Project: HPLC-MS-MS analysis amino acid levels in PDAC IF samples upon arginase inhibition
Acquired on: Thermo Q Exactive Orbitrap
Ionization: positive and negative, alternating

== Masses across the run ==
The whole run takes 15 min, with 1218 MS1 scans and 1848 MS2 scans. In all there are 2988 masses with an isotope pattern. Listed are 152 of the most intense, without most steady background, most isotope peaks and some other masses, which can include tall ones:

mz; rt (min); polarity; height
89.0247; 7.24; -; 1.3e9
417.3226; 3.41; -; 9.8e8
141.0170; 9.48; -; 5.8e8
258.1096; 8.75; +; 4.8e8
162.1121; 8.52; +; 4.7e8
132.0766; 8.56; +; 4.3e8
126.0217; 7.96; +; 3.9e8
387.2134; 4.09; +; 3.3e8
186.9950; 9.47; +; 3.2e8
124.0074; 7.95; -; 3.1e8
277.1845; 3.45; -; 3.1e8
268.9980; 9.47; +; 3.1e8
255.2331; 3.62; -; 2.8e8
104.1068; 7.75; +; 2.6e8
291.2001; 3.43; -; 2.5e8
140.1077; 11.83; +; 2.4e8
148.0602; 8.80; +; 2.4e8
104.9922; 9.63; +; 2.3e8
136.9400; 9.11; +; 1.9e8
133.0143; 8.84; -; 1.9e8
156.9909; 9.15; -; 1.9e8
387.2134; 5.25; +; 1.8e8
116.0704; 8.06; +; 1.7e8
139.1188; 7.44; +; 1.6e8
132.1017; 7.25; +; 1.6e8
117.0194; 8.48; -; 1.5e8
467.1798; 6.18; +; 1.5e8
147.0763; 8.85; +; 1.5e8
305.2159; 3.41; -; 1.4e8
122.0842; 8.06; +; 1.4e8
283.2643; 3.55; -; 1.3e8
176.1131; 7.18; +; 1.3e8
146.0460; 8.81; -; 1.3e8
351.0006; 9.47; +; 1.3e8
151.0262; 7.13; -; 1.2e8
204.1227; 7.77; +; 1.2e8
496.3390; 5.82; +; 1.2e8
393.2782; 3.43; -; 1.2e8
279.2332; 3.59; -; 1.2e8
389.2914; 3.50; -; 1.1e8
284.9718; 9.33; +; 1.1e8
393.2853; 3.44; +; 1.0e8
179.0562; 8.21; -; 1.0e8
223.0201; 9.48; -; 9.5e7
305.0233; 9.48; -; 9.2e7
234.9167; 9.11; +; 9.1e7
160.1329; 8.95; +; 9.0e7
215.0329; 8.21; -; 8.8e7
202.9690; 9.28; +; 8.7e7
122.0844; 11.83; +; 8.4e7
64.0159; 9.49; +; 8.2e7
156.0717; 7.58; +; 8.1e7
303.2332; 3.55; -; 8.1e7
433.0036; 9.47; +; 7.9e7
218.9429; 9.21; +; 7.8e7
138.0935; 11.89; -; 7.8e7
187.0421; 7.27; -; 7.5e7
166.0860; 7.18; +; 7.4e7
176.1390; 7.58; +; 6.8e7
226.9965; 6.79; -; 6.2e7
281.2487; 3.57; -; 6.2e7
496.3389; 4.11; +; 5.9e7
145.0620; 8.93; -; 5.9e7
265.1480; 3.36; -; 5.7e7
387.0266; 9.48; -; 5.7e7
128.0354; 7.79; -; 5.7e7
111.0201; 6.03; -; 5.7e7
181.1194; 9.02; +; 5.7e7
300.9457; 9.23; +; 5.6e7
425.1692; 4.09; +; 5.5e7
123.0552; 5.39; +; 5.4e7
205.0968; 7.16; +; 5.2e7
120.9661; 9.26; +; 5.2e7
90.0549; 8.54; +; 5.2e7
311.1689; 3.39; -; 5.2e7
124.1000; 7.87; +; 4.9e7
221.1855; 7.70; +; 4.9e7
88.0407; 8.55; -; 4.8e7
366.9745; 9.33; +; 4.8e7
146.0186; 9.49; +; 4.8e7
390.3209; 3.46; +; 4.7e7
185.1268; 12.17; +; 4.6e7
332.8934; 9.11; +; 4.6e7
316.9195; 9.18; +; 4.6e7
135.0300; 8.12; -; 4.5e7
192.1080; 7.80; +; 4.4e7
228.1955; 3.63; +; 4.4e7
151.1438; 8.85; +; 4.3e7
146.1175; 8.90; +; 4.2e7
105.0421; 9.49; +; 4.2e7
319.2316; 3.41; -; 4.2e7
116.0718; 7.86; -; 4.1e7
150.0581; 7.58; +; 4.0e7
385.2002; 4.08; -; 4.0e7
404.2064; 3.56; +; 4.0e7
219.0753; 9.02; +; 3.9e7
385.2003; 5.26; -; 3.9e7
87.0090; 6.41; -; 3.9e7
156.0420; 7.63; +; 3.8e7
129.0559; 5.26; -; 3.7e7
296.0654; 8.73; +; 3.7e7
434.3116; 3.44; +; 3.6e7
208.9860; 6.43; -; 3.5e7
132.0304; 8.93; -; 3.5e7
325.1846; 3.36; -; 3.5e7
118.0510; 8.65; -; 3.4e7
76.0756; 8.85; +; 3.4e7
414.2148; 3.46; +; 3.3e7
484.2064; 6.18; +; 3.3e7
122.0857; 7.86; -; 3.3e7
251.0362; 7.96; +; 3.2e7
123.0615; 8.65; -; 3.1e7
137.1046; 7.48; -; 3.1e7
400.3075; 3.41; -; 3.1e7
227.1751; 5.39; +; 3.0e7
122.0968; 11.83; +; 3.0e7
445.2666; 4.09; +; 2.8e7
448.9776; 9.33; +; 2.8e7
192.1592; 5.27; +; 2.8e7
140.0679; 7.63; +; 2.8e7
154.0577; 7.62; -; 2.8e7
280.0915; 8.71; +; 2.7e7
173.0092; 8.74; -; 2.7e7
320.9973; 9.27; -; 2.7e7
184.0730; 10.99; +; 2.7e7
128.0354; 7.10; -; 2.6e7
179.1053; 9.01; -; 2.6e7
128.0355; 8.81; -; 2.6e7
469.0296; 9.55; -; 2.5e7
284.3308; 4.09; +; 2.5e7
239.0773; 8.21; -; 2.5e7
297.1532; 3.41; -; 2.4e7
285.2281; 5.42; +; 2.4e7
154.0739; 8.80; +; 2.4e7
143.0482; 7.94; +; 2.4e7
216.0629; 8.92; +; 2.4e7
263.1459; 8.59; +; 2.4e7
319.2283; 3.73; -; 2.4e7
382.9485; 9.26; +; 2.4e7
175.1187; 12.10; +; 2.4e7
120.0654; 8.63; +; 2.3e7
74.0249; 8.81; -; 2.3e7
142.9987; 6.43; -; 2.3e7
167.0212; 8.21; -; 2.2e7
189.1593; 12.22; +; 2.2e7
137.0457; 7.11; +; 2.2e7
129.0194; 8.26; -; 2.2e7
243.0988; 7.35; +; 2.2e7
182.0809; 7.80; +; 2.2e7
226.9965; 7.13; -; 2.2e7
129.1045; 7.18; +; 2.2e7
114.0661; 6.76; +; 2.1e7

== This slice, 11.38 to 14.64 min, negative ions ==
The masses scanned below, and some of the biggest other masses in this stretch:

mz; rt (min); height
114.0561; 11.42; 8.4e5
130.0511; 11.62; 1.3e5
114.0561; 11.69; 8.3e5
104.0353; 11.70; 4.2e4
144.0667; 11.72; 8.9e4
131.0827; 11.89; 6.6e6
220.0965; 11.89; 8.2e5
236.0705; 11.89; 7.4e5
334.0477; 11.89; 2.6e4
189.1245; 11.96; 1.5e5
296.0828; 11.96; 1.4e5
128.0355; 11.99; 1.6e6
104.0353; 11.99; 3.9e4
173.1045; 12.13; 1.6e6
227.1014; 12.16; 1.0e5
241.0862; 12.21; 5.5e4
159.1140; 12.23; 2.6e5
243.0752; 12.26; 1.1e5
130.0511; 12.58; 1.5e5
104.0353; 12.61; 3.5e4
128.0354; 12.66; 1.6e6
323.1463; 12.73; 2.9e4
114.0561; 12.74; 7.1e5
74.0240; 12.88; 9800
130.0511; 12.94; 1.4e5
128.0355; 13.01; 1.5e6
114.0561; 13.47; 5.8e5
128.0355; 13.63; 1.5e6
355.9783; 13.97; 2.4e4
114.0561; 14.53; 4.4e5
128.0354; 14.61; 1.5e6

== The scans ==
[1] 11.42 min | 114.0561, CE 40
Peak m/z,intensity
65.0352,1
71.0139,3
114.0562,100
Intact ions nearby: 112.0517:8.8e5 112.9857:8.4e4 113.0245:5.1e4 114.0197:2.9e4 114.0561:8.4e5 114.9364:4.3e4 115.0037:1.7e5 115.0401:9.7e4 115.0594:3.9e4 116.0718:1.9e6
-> Likely formula C5H9NO2 ([M-H]-, ion C5H8NO2-). A better scan would help confirm this.
Possible structures for C5H9NO2 [M-H]- (probability):
- Proline, O=C(O)C1CCCN1 (25%)
- 4-methylazetidine-2-carboxylic acid, CC1CC(C(=O)O)N1 (10%)
- 3-aminocyclobutane-1-carboxylic acid, NC1CC(C(=O)O)C1 (7%)
- 1-methylazetidine-2-carboxylic acid, CN1CCC1C(=O)O (4%)
- 2-(ethenylamino)propanoic acid, C=CNC(C)C(=O)O (4%)
- something else (50%)
Assigned peaks:
- 71.0139 = C3H3O2- (C2H5N lost)
- 114.0562 = precursor

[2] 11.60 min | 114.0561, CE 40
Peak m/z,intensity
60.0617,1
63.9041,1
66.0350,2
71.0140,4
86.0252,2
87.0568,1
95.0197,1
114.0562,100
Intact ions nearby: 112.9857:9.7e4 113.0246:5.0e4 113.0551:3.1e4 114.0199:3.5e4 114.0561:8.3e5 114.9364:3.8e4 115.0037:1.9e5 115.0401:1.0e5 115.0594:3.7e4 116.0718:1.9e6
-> [M-H]- of C5H9NO2, probably Proline, O=C(O)C1CCCN1.
Possible structures for C5H9NO2 [M-H]- (probability):
- Proline, O=C(O)C1CCCN1 (71%)
- 4-methylazetidine-2-carboxylic acid, CC1CC(C(=O)O)N1 (4%)
- 1-methylazetidine-2-carboxylic acid, CN1CCC1C(=O)O (4%)
- something else (21%)
Assigned peaks:
- 66.0350 = C4H4N- (CH4O2 lost)
- 71.0140 = C3H3O2- (C2H5N lost)
- 86.0252 = C3H4NO2- (C2H4 lost)
- 114.0562 = precursor

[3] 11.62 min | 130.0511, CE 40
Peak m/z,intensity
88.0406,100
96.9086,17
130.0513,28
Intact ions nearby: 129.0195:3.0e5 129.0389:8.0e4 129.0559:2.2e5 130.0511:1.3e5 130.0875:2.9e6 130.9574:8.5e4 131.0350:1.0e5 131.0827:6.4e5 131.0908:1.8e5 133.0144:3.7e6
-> Composition C5H8NO3-; not identified further. A better scan would help confirm this. The spectrum may be mixed.
Assigned peaks:
- 88.0406 = C3H6NO2- (C2H2O lost)
- 130.0513 = precursor

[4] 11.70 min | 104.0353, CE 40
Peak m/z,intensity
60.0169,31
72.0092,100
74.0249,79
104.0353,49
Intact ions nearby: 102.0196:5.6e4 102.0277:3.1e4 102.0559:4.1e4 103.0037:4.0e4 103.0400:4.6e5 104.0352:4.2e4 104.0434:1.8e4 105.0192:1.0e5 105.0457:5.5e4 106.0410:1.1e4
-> [M-H]- of C3H7NO3, probably SERINE, NC(CO)C(=O)O. Likely class: Carboxylic acids and derivatives.
Possible structures for C3H7NO3 [M-H]- (probability):
- SERINE, NC(CO)C(=O)O (89%)
- something else (11%)
Assigned peaks:
- 72.0092 = C2H2NO2- (CH4O lost)
- 74.0249 = C2H4NO2- glycinate
- 104.0353 = precursor

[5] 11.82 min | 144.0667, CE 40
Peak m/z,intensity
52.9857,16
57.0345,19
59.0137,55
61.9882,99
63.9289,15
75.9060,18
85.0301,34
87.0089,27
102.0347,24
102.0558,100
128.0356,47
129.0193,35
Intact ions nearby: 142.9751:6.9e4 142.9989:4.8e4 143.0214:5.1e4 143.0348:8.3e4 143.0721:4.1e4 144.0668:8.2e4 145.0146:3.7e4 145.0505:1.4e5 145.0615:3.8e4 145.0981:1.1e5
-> Tentative composition C6H10NO3-.
Assigned peaks:
- 57.0345 = C3H5O- (C3H5NO2 lost)
- 59.0137 = C2H3O2- (C4H7NO lost)
- 85.0301 = C4H5O2- (C2H5NO lost)
- 87.0089 = C3H3O3- (C3H7N lost)
- 102.0558 = C4H8NO2- (C2H2O lost)
- 128.0356 = C5H6NO3- (CH4 lost)

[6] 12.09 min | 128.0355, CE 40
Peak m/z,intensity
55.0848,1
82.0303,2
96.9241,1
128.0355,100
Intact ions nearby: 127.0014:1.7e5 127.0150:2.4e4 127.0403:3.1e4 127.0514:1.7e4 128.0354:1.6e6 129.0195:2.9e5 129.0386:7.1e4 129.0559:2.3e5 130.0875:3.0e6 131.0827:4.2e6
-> Tentative composition C5H6NO3-.

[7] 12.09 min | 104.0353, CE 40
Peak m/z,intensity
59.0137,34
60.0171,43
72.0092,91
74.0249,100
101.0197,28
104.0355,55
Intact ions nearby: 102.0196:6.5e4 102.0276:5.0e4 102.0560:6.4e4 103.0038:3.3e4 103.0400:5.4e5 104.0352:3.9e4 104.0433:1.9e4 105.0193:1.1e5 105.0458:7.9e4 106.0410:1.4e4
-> [M-H]- of C3H7NO3, probably SERINE, NC(CO)C(=O)O. Likely class: Carboxylic acids and derivatives.
Possible structures for C3H7NO3 [M-H]- (probability):
- SERINE, NC(CO)C(=O)O (87%)
- something else (13%)
Assigned peaks:
- 59.0137 = C2H3O2- acetate or sugar cross-ring ion
- 72.0092 = C2H2NO2- (CH4O lost)
- 74.0249 = C2H4NO2- glycinate
- 104.0355 = precursor

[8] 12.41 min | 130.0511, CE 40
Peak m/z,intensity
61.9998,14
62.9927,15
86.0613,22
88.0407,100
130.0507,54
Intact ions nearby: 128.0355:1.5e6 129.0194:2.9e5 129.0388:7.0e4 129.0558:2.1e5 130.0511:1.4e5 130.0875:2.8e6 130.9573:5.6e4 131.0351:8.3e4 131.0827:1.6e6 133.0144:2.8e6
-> Tentative composition C5H8NO3-. The spectrum may be mixed.
Assigned peaks:
- 86.0613 = C4H8NO- (CO2 lost)
- 88.0407 = C3H6NO2- (C2H2O lost)
- 130.0507 = precursor

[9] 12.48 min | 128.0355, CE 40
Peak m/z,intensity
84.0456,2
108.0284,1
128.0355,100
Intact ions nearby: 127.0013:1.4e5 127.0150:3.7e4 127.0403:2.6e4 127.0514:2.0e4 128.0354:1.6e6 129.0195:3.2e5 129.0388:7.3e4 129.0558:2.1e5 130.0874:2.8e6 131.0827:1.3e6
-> Composition C5H6NO3-; not identified further. A better scan would help confirm this.
Assigned peaks:
- 84.0456 = C4H6NO- (CO2 lost)
- 128.0355 = precursor

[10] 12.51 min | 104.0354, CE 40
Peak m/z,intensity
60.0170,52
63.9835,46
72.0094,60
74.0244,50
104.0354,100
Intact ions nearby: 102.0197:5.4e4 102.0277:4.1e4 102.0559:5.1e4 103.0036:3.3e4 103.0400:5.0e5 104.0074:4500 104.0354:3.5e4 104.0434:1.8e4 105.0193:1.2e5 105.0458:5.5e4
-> Likely formula C3H7NO3 ([M-H]-, ion C3H6NO3-).
Possible structures for C3H7NO3 [M-H]- (probability):
- SERINE, NC(CO)C(=O)O (48%)
- 2,3-dihydroxypropanamide, NC(=O)C(O)CO (9%)
- something else (43%)
Assigned peaks:
- 72.0094 = C2H2NO2- (CH4O lost)
- 74.0244 = C2H4NO2- (CH2O lost)
- 104.0354 = precursor

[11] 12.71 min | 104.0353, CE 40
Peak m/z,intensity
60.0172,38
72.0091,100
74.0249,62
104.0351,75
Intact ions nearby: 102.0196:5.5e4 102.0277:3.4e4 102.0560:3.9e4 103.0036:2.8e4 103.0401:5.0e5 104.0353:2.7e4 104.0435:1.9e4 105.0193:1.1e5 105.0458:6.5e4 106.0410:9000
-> [M-H]- of C3H7NO3, probably SERINE, NC(CO)C(=O)O. Likely class: Carboxylic acids and derivatives.
Possible structures for C3H7NO3 [M-H]- (probability):
- SERINE, NC(CO)C(=O)O (89%)
- something else (11%)
Assigned peaks:
- 72.0091 = C2H2NO2- (CH4O lost)
- 74.0249 = C2H4NO2- glycinate
- 104.0351 = precursor

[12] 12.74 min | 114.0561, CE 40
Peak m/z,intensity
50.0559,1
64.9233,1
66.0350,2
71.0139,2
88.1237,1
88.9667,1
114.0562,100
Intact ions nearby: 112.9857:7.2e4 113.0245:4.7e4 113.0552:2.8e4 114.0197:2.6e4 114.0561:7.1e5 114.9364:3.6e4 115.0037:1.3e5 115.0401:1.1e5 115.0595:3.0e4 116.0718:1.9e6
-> Likely formula C5H9NO2 ([M-H]-, ion C5H8NO2-). Likely class: Carboxylic acids and derivatives. A better scan would help confirm this.
Possible structures for C5H9NO2 [M-H]- (probability):
- 4-methylazetidine-2-carboxylic acid, CC1CC(C(=O)O)N1 (9%)
- Allylglycine, C=CCC(N)C(=O)O (5%)
- Proline, O=C(O)C1CCCN1 (4%)
- something else (82%)
Assigned peaks:
- 66.0350 = C4H4N- (CH4O2 lost)
- 71.0139 = C3H3O2- (C2H5N lost)
- 114.0562 = precursor

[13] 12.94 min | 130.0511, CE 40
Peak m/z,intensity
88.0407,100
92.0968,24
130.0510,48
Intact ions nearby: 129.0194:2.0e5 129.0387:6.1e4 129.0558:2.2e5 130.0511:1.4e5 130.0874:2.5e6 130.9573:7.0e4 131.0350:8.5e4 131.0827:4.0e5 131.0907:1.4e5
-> Composition C5H8NO3-; not identified further. A better scan would help confirm this. The spectrum may be mixed.
Assigned peaks:
- 88.0407 = C3H6NO2- (C2H2O lost)
- 130.0510 = precursor

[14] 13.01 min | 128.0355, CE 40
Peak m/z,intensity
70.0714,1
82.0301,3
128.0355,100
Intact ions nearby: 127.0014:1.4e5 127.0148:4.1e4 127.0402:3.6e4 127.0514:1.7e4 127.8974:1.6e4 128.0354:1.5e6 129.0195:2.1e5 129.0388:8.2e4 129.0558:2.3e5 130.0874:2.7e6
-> Composition C5H6NO3-; not identified further. A better scan would help confirm this.
Assigned peaks:
- 82.0301 = C4H4NO- (CH2O2 lost)
- 128.0355 = precursor

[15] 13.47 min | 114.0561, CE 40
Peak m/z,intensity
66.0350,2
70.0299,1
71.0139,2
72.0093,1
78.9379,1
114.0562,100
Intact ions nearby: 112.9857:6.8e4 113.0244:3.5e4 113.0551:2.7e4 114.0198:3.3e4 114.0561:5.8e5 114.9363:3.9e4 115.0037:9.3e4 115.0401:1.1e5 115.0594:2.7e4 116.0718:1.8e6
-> Likely formula C5H9NO2 ([M-H]-, ion C5H8NO2-).
Possible structures for C5H9NO2 [M-H]- (probability):
- 4-methyloxetane-2-carboxamide, CC1CC(C(N)=O)O1 (13%)
- something else (87%)
Assigned peaks:
- 66.0350 = C4H4N- (CH4O2 lost)
- 70.0299 = C3H4NO- (C2H4O lost)
- 71.0139 = C3H3O2- (C2H5N lost)
- 72.0093 = C2H2NO2- (C3H6 lost)
- 114.0562 = precursor

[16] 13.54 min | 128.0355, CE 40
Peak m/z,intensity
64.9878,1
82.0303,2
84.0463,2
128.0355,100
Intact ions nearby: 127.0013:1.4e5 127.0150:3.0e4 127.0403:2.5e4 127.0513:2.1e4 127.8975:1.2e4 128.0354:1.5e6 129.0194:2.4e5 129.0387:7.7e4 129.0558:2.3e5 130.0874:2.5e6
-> Composition C5H6NO3-; not identified further. Likely class: Carboxylic acids and derivatives. A better scan would help confirm this.
Assigned peaks:
- 82.0303 = C4H4NO- (CH2O2 lost)
- 84.0463 = C4H6NO- (CO2 lost)
- 128.0355 = precursor

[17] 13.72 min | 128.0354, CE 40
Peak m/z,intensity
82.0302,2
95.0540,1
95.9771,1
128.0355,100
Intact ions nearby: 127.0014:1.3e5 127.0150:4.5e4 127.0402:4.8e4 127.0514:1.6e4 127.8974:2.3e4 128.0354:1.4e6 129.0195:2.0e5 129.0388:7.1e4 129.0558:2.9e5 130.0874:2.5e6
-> Tentative composition C5H6NO3-.

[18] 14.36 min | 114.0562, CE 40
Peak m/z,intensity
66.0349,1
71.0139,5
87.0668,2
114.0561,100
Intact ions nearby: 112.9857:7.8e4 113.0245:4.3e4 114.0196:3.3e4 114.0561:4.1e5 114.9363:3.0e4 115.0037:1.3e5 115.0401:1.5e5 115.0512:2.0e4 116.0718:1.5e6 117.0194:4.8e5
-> Tentative composition C5H8NO2-.
Assigned peaks:
- 66.0349 = C4H4N- (CH4O2 lost)
- 71.0139 = C3H3O2- (C2H5N lost)
- 114.0561 = precursor

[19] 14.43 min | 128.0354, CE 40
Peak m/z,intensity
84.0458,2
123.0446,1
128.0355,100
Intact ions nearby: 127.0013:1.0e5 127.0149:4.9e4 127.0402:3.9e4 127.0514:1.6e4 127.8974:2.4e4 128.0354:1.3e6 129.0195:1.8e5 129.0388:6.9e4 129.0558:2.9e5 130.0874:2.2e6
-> Composition C5H6NO3-; not identified further. A better scan would help confirm this.
Assigned peaks:
- 84.0458 = C4H6NO- (CO2 lost)
- 128.0355 = precursor

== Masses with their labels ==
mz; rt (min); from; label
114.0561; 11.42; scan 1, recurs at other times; probably C5H9NO2 [M-H]- (perhaps background, or a peak's tail)
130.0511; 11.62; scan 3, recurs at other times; probably C5H8NO3- (the spectrum may be mixed) (perhaps background, or a peak's tail)
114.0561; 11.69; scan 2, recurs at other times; likely Proline, C5H9NO2 [M-H]- (perhaps background, or a peak's tail)
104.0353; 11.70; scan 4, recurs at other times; likely SERINE, C3H7NO3 [M-H]- (perhaps background, or a peak's tail)
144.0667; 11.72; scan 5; tentatively C6H10NO3-
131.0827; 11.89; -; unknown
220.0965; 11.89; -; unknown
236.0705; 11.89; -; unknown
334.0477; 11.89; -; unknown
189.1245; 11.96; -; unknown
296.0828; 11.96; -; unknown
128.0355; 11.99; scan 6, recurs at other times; tentatively C5H6NO3- (perhaps background, or a peak's tail)
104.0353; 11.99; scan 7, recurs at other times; likely SERINE, C3H7NO3 [M-H]- (perhaps background, or a peak's tail)
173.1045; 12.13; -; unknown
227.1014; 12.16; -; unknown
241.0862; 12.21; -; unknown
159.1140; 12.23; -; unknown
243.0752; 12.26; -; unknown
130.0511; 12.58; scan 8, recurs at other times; tentatively C5H8NO3- (the spectrum may be mixed) (perhaps background, or a peak's tail)
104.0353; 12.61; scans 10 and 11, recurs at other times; likely SERINE, C3H7NO3 [M-H]- (perhaps background, or a peak's tail)
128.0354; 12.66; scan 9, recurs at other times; probably C5H6NO3- (perhaps background, or a peak's tail)
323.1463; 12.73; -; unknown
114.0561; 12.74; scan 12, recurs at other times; probably C5H9NO2 [M-H]- (perhaps background, or a peak's tail)
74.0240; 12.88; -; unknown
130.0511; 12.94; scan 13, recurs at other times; probably C5H8NO3- (the spectrum may be mixed) (perhaps background, or a peak's tail)
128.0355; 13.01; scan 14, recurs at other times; probably C5H6NO3- (perhaps background, or a peak's tail)
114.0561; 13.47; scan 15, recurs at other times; probably C5H9NO2 [M-H]- (perhaps background, or a peak's tail)
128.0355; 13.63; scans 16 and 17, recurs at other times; probably C5H6NO3- (perhaps background, or a peak's tail)
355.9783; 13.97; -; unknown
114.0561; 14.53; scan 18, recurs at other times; tentatively C5H8NO2- (perhaps background, or a peak's tail)
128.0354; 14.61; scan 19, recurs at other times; probably C5H6NO3- (perhaps background, or a peak's tail)